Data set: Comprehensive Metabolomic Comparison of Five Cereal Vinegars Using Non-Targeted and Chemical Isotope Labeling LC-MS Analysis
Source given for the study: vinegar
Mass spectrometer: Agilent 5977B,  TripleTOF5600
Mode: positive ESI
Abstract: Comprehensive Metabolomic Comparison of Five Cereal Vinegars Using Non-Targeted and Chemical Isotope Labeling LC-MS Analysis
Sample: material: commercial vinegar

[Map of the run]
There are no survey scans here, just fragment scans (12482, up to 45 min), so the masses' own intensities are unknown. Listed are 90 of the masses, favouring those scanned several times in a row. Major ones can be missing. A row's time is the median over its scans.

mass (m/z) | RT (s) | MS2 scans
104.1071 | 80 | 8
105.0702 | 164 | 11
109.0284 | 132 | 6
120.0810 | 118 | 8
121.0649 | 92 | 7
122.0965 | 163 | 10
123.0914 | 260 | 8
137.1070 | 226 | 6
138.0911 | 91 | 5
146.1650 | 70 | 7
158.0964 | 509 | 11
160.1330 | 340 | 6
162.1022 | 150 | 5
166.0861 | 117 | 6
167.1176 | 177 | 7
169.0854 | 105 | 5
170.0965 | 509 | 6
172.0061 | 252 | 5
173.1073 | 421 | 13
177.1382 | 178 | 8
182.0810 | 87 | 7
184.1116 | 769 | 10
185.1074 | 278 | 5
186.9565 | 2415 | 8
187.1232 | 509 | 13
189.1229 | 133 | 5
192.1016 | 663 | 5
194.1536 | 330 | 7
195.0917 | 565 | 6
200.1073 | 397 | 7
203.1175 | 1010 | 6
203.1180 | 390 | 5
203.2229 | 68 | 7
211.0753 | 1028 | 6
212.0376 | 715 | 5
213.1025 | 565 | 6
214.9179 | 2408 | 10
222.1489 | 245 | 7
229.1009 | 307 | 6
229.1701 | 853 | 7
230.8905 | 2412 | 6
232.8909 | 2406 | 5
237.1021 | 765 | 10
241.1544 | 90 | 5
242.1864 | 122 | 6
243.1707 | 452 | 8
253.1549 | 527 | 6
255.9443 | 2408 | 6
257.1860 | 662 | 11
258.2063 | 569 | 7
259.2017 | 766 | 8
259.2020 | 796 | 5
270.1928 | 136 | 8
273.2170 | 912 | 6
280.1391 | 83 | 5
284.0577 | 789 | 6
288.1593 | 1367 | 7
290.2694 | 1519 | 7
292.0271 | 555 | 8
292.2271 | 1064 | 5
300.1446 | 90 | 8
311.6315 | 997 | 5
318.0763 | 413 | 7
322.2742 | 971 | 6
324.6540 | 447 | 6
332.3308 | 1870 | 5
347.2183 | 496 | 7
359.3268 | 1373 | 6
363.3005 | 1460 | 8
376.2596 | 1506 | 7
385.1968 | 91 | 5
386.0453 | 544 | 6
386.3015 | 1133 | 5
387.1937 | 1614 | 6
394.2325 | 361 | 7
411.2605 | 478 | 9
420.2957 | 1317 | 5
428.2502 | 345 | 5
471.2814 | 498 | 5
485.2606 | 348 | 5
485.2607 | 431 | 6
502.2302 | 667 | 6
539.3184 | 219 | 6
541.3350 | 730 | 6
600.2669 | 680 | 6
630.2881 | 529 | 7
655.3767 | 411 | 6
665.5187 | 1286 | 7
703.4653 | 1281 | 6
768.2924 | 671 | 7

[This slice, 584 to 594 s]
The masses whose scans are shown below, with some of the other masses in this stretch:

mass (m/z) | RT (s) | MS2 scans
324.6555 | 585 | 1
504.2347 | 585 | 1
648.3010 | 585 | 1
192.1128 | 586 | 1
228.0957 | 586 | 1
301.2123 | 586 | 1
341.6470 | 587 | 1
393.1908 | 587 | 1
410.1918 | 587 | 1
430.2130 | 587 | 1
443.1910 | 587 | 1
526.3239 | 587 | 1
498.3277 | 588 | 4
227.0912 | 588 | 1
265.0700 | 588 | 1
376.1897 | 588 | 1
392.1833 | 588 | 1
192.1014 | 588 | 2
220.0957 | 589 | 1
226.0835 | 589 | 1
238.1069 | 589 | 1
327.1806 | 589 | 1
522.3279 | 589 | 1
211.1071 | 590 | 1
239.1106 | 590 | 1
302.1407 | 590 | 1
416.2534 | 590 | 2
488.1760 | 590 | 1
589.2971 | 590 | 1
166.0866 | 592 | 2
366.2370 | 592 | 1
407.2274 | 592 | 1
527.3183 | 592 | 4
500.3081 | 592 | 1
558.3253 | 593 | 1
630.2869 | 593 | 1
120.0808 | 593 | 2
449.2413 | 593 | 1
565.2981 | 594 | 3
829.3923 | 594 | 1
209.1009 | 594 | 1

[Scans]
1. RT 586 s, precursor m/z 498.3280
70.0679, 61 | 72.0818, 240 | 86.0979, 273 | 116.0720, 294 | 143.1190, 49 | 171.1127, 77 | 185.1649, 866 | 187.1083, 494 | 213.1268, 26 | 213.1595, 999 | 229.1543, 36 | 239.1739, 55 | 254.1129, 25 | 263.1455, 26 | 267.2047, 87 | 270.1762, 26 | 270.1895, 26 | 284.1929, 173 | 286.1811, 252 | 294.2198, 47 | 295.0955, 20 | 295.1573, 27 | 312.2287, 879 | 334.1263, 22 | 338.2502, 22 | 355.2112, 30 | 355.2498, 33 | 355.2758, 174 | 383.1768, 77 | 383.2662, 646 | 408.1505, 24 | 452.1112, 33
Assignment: Likely formula C24H43N5O6 ([M+H]+, ion C24H44N5O6+). Estimated probability 0.99. Class: Polypeptides.
Peak formulas, by exact mass: 383.2662 = C19H35N4O4+; 355.2758 = C23H35N2O+; 312.2287 = C16H30N3O3+; 284.1929 = C9H26N5O5+; 267.2047 = C10H27N4O4+; 213.1595 = C11H21N2O2+; 187.1083 = C8H15N2O3+; 185.1649 = C10H21N2O+; 171.1127 = C8H15N2O2+; 143.1190 = C7H15N2O+; 116.0720 = C5H10NO2+; 72.0818 = C4H10N+

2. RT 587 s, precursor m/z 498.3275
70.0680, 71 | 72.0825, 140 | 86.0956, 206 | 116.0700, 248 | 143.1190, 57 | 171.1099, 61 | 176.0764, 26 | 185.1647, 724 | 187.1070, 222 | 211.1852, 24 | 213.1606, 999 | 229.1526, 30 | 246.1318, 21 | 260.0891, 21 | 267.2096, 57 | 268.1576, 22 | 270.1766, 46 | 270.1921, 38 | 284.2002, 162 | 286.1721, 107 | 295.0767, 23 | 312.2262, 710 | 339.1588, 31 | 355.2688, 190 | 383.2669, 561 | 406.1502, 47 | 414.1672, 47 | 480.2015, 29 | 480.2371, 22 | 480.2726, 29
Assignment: Likely formula C24H43N5O6 ([M+H]+, ion C24H44N5O6+). Estimated probability 0.99. Class: Polypeptides.
Peak formulas, by exact mass: 383.2669 = C19H35N4O4+; 355.2688 = C18H35N4O3+; 312.2262 = C11H30N5O5+; 286.1721 = C8H24N5O6+; 270.1766 = C8H24N5O5+; 267.2096 = C20H27+; 213.1606 = C11H21N2O2+; 185.1647 = C10H21N2O+; 143.1190 = C7H15N2O+; 116.0700 = C5H10NO2+; 86.0956 = C5H12N+

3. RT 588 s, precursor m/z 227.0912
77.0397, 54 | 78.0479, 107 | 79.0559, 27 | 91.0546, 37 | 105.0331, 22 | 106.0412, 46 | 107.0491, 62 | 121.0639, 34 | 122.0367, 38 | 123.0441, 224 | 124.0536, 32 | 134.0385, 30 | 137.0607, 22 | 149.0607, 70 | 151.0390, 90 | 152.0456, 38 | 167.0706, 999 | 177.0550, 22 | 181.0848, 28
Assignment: Composition C11H15O5+; not identified further. Estimated probability 1.00.
Peak formulas, by exact mass: 167.0706 = C9H11O3+ (C2H4O2 lost); 151.0390 = C8H7O3+ (C3H8O2 lost); 149.0607 = C9H9O2+ (C2H6O3 lost); 123.0441 = C7H7O2+; 107.0491 = C7H7O+; 77.0397 = C6H5+

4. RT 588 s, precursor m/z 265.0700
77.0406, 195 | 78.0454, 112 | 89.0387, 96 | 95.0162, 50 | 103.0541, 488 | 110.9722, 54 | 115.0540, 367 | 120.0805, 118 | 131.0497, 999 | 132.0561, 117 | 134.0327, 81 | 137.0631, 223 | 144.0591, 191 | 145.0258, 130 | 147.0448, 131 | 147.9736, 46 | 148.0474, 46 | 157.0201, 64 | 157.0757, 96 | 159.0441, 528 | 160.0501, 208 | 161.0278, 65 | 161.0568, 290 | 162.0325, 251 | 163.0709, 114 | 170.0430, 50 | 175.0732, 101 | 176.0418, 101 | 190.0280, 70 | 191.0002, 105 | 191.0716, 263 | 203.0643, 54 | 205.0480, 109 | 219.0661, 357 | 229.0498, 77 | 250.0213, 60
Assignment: Neutral losses: CH2O2 to 219.0661, C2H2O3 to 191.0716. Low-mass fragments fit 115.0540 C9H7+, 103.0541 C8H7+, 89.0387 C7H5+.

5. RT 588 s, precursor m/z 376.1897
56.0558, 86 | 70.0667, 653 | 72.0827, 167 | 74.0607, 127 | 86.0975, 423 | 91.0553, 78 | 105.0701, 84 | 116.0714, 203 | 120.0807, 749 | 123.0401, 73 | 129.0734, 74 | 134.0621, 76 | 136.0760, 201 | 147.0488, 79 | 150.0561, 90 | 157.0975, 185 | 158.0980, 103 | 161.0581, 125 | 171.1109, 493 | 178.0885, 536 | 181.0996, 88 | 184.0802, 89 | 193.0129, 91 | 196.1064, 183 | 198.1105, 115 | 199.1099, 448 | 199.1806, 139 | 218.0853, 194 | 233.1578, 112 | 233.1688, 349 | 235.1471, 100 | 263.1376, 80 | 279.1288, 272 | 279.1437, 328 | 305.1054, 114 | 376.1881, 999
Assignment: Low-mass fragments fit 158.0980 C11H12N+, 120.0807 C8H10N+, 116.0714 C5H10NO2+, 105.0701 C8H9+, 91.0553 C7H7+, 86.0975 C5H12N+, 74.0607 C3H8NO+. Often a marker: 120.0807 (phenylalanine immonium), 86.0975 (leucine or isoleucine immonium); isomers are possible.

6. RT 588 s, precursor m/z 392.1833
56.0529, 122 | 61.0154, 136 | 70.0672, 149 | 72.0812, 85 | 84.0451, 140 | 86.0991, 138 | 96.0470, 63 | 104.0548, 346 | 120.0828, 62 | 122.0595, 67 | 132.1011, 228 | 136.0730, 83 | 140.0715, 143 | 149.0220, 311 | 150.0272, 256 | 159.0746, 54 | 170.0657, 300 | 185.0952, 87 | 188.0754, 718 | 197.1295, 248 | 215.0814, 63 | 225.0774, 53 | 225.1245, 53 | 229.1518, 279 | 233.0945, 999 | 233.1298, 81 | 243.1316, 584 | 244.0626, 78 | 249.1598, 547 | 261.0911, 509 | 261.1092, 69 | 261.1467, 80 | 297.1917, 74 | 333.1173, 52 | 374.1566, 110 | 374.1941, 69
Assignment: Likely formula C16H29N3O6S ([M+H]+, ion C16H30N3O6S+). Estimated probability 0.94.
Peak formulas, by exact mass: 261.1467 = C11H21N2O5+; 261.1092 = C10H17N2O6+; 261.0911 = C10H17N2O4S+; 249.1598 = C14H21N2O2+; 233.1298 = C13H17N2O2+; 233.0945 = C9H17N2O3S+; 225.1245 = C11H17N2O3+; 225.0774 = C11H13O5+; 215.0814 = C12H11N2O2+; 197.1295 = C10H17N2O2+; 188.0754 = C8H14NO2S+; 170.0657 = C4H12NO6+; 140.0715 = C7H10NO2+; 132.1011 = C6H14NO2+; 122.0595 = C7H8NO+; 84.0451 = C4H6NO+; 72.0812 = C4H10N+
Possible structures for C16H29N3O6S [M+H]+ (probability): Met-Glu-Leu, CSCCC(N)C(=O)NC(CCC(=O)O)C(=O)NC(CC(C)C)C(=O)O (8%); Met-Glu-Ile, CCC(C)C(NC(=O)C(CCC(=O)O)NC(=O)C(N)CCSC)C(=O)O (6%); something else (86%)

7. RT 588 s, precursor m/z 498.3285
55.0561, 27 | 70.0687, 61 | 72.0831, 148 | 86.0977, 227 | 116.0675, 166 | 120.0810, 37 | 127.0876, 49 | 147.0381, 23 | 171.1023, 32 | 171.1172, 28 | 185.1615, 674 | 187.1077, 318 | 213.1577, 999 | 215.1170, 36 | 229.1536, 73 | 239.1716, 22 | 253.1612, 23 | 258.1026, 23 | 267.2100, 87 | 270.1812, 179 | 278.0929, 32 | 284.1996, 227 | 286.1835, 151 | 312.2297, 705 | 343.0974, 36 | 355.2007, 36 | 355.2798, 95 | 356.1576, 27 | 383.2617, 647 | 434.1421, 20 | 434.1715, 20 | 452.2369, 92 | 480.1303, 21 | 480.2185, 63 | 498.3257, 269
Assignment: Likely formula C24H43N5O6 ([M+H]+, ion C24H44N5O6+). Estimated probability 0.97. Class: Polypeptides.
Peak formulas, by exact mass: 498.3257 = C24H44N5O6+ precursor; 312.2297 = C16H30N3O3+; 270.1812 = C13H24N3O3+; 267.2100 = C20H27+; 187.1077 = C8H15N2O3+; 127.0876 = C6H11N2O+; 86.0977 = C5H12N+

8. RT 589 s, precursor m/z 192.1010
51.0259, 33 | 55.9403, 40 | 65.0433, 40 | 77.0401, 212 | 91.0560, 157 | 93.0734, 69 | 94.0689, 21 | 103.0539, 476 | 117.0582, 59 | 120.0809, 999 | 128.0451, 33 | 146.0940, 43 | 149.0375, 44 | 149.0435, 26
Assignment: Tentative formulas, best first: C11H14NO2+ 0.89. Top candidate: [M+H]+ of C11H13NO2. Under C11H14NO2+: fragments: 120.0809 C8H10N+, 103.0539 C8H7+.

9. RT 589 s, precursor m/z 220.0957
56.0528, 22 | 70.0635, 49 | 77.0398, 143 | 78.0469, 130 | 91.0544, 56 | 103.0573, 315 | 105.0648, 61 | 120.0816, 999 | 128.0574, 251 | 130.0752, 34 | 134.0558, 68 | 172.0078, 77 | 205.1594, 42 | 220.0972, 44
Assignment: Composition C12H14NO3+; not identified further. This ion alone may not settle the call. Estimated probability 0.91.
Peak formulas, by exact mass: 220.0972 = C12H14NO3+ precursor; 120.0816 = C8H10N+; 91.0544 = C7H7+; 78.0469 = C6H6+•; 77.0398 = C6H5+

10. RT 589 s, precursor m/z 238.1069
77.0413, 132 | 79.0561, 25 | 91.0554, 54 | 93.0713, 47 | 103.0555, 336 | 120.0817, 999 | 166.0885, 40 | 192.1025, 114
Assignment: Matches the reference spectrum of N-lactoyl-phenylalanine. Formula C12H15NO4, ion [M+H]+, structure CC(O)C(=O)NC(Cc1ccccc1)C(=O)O.
Peak formulas, by exact mass: 192.1025 = C11H14NO2+ (CH2O2 lost); 120.0817 = C8H10N+ phenylalanine immonium; 103.0555 = C8H7+; 93.0713 = C7H9+ (*Cc1ccccc1); 91.0554 = C7H7+ benzyl/tropylium

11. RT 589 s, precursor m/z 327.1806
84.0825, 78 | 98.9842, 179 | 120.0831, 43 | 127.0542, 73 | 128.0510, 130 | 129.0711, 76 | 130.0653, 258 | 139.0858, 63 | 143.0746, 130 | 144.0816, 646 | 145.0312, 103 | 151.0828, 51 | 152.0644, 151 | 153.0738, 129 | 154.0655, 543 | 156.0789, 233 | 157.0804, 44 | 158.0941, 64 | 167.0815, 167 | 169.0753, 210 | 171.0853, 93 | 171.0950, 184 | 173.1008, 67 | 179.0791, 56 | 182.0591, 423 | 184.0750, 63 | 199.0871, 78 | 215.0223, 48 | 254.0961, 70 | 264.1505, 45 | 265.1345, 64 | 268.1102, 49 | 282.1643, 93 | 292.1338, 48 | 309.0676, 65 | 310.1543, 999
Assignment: Neutral losses: NH3 to 310.1543. Low-mass fragments fit 144.0816 C10H10N+, 130.0653 C9H8N+, 129.0711 C10H9+, 128.0510 C9H6N+, 127.0542 C10H7+. Often a marker: 130.0653 (indole methylene); isomers are possible. Tentative formulas, best first: C14H29N2NaO3P+ 0.12.

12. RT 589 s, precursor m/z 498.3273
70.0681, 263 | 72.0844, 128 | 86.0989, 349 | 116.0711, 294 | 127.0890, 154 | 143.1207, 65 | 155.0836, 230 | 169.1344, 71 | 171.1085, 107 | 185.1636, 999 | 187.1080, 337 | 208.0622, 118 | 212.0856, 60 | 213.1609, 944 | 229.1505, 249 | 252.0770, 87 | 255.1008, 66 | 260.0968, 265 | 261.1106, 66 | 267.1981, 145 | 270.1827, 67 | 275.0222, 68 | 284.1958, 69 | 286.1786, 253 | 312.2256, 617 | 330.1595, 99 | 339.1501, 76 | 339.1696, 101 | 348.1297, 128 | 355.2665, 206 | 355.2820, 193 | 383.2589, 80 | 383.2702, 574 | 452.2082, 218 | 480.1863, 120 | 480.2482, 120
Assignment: Likely formula C24H43N5O6 ([M+H]+, ion C24H44N5O6+). Estimated probability 0.93. Class: Polypeptides.
Peak formulas, by exact mass: 312.2256 = C11H30N5O5+; 284.1958 = C14H26N3O3+; 270.1827 = C13H24N3O3+; 261.1106 = C10H17N2O6+; 260.0968 = C17H12N2O+•; 252.0770 = C14H10N3O2+; 213.1609 = C11H21N2O2+; 187.1080 = C8H15N2O3+; 169.1344 = C9H17N2O+; 116.0711 = C5H10NO2+

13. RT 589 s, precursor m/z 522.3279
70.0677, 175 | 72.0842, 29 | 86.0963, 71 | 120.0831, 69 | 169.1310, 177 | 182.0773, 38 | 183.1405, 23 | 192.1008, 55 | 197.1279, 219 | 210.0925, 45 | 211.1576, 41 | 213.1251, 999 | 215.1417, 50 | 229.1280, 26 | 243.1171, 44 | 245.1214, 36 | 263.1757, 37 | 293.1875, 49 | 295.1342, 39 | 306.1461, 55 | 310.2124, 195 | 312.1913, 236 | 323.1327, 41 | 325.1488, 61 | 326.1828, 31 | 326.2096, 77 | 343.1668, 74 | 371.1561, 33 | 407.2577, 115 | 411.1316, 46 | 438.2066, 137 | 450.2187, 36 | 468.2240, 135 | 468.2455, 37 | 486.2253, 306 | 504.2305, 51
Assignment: Ion formula probably C26H44N5O6+. Estimated probability 0.59.
Peak formulas, by exact mass: 326.2096 = C16H28N3O4+; 312.1913 = C15H26N3O4+; 310.2124 = C16H28N3O3+; 306.1461 = C15H20N3O4+; 293.1875 = C16H25N2O3+; 243.1171 = C19H15+; 213.1251 = C10H17N2O3+; 210.0925 = C14H12NO+; 86.0963 = C5H12N+
Possible structures for C26H43N5O6 [M+H]+ (probability): CC(C)CC(N)C(=O)N1CCCC1C(=O)NC(C(=O)N1CCCC1C(=O)N1CCCC1C(=O)O)C(C)C (20%); something else (80%)

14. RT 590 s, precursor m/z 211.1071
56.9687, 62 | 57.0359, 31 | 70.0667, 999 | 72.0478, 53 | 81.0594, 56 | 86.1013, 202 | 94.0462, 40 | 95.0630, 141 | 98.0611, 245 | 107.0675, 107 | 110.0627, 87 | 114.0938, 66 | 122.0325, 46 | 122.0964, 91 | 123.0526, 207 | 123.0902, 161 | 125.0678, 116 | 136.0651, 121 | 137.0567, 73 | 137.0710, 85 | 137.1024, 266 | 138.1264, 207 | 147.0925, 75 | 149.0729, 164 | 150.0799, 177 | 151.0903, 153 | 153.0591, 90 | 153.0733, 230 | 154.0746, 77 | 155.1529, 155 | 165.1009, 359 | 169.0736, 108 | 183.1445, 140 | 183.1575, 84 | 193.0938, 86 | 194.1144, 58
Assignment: Likely formula C10H14N2O3 ([M+H]+, ion C10H15N2O3+). Much of the strong signal is not assigned to this ion.

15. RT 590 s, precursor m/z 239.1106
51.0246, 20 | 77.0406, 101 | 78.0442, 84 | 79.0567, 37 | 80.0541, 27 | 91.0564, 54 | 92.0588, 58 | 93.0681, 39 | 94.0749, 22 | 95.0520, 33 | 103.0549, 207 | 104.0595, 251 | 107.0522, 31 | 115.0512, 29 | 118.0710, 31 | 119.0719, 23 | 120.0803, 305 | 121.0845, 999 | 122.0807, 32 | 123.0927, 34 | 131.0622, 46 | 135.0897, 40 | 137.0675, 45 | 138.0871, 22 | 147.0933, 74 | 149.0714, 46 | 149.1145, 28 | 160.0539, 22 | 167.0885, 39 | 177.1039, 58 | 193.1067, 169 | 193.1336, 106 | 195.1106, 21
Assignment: Composition C12H16NO4+; not identified further. The selected precursor is its M+1 isotope peak.

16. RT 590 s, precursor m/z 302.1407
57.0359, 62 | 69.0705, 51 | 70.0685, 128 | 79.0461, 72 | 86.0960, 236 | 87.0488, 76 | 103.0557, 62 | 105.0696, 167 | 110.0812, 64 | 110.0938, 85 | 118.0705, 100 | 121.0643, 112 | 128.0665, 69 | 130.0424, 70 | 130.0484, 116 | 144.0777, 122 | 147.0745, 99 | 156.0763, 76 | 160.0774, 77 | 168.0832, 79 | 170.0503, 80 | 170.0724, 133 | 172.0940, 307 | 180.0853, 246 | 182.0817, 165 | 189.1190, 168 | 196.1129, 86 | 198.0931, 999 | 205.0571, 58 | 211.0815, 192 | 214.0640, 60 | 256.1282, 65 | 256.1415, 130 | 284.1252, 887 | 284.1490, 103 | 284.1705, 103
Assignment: Low-mass fragments fit 105.0696 C8H9+, 86.0960 C5H12N+, 69.0705 C5H9+. Often a marker: 86.0960 (leucine or isoleucine immonium); isomers are possible.

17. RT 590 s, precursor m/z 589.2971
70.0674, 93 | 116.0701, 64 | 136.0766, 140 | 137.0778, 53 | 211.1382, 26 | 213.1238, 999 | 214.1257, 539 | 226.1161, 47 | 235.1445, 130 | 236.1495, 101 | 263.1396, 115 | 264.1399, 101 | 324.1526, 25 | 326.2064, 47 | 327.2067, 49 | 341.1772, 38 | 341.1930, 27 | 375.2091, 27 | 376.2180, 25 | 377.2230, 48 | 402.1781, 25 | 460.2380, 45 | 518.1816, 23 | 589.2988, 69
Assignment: Low-mass fragments fit 136.0766 C8H10NO+, 116.0701 C5H10NO2+.

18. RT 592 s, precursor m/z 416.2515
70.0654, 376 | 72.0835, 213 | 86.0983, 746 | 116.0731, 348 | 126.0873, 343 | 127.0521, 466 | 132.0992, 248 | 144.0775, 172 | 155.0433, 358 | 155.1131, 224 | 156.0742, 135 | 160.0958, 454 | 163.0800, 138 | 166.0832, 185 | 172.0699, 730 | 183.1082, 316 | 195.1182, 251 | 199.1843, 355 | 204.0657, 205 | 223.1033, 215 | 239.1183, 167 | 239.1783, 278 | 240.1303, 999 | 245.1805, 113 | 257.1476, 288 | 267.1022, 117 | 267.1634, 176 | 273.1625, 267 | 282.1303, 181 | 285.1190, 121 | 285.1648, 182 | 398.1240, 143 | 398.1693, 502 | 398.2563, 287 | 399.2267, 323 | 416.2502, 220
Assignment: Ion formula probably C18H34N5O6+.

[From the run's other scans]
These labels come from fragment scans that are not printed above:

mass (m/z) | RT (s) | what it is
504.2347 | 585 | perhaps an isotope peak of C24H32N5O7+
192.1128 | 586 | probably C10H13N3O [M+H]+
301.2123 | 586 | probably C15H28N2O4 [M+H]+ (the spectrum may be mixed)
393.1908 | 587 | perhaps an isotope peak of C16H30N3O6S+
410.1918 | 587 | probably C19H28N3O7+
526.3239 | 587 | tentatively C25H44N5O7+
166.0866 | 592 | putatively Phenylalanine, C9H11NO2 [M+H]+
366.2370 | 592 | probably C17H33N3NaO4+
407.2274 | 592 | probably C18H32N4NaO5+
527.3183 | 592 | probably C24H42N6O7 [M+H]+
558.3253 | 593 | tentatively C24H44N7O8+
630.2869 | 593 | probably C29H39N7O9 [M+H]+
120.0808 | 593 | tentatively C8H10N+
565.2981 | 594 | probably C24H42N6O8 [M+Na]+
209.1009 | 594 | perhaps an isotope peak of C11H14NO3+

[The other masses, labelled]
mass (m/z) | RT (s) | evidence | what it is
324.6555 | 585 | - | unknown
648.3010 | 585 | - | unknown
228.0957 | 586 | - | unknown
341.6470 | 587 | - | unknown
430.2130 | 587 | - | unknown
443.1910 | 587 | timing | probably [2M+Na]+ of the molecule that gives 211.1071 (C10H14N2O3)
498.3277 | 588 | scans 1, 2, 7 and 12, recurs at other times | probably C24H43N5O6 [M+H]+ (perhaps background, or a peak's tail)
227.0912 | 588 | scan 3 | C11H15O5+
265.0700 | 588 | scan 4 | unknown
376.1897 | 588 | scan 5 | unknown
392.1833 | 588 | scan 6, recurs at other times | probably C16H29N3O6S [M+H]+ (perhaps background, or a peak's tail)
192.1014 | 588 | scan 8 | unknown
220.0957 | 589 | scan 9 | probably C12H14NO3+
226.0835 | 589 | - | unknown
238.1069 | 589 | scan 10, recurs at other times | putatively N-lactoyl-phenylalanine, C12H15NO4 [M+H]+ (perhaps background, or a peak's tail)
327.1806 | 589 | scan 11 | unknown
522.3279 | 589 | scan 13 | tentatively C26H44N5O6+
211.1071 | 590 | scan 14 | probably C10H14N2O3 [M+H]+ (the spectrum may be mixed)
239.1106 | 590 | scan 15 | perhaps an isotope peak of C12H16NO4+
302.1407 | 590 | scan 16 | unknown
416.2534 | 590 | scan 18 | tentatively C18H34N5O6+
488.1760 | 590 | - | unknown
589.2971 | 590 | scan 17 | unknown
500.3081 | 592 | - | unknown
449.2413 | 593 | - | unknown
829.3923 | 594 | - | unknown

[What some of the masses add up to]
- At 590 s, 2 masses probably come from one molecule, C10H14N2O3: 211.1071 [M+H]+ and 443.1910 [2M+Na]+.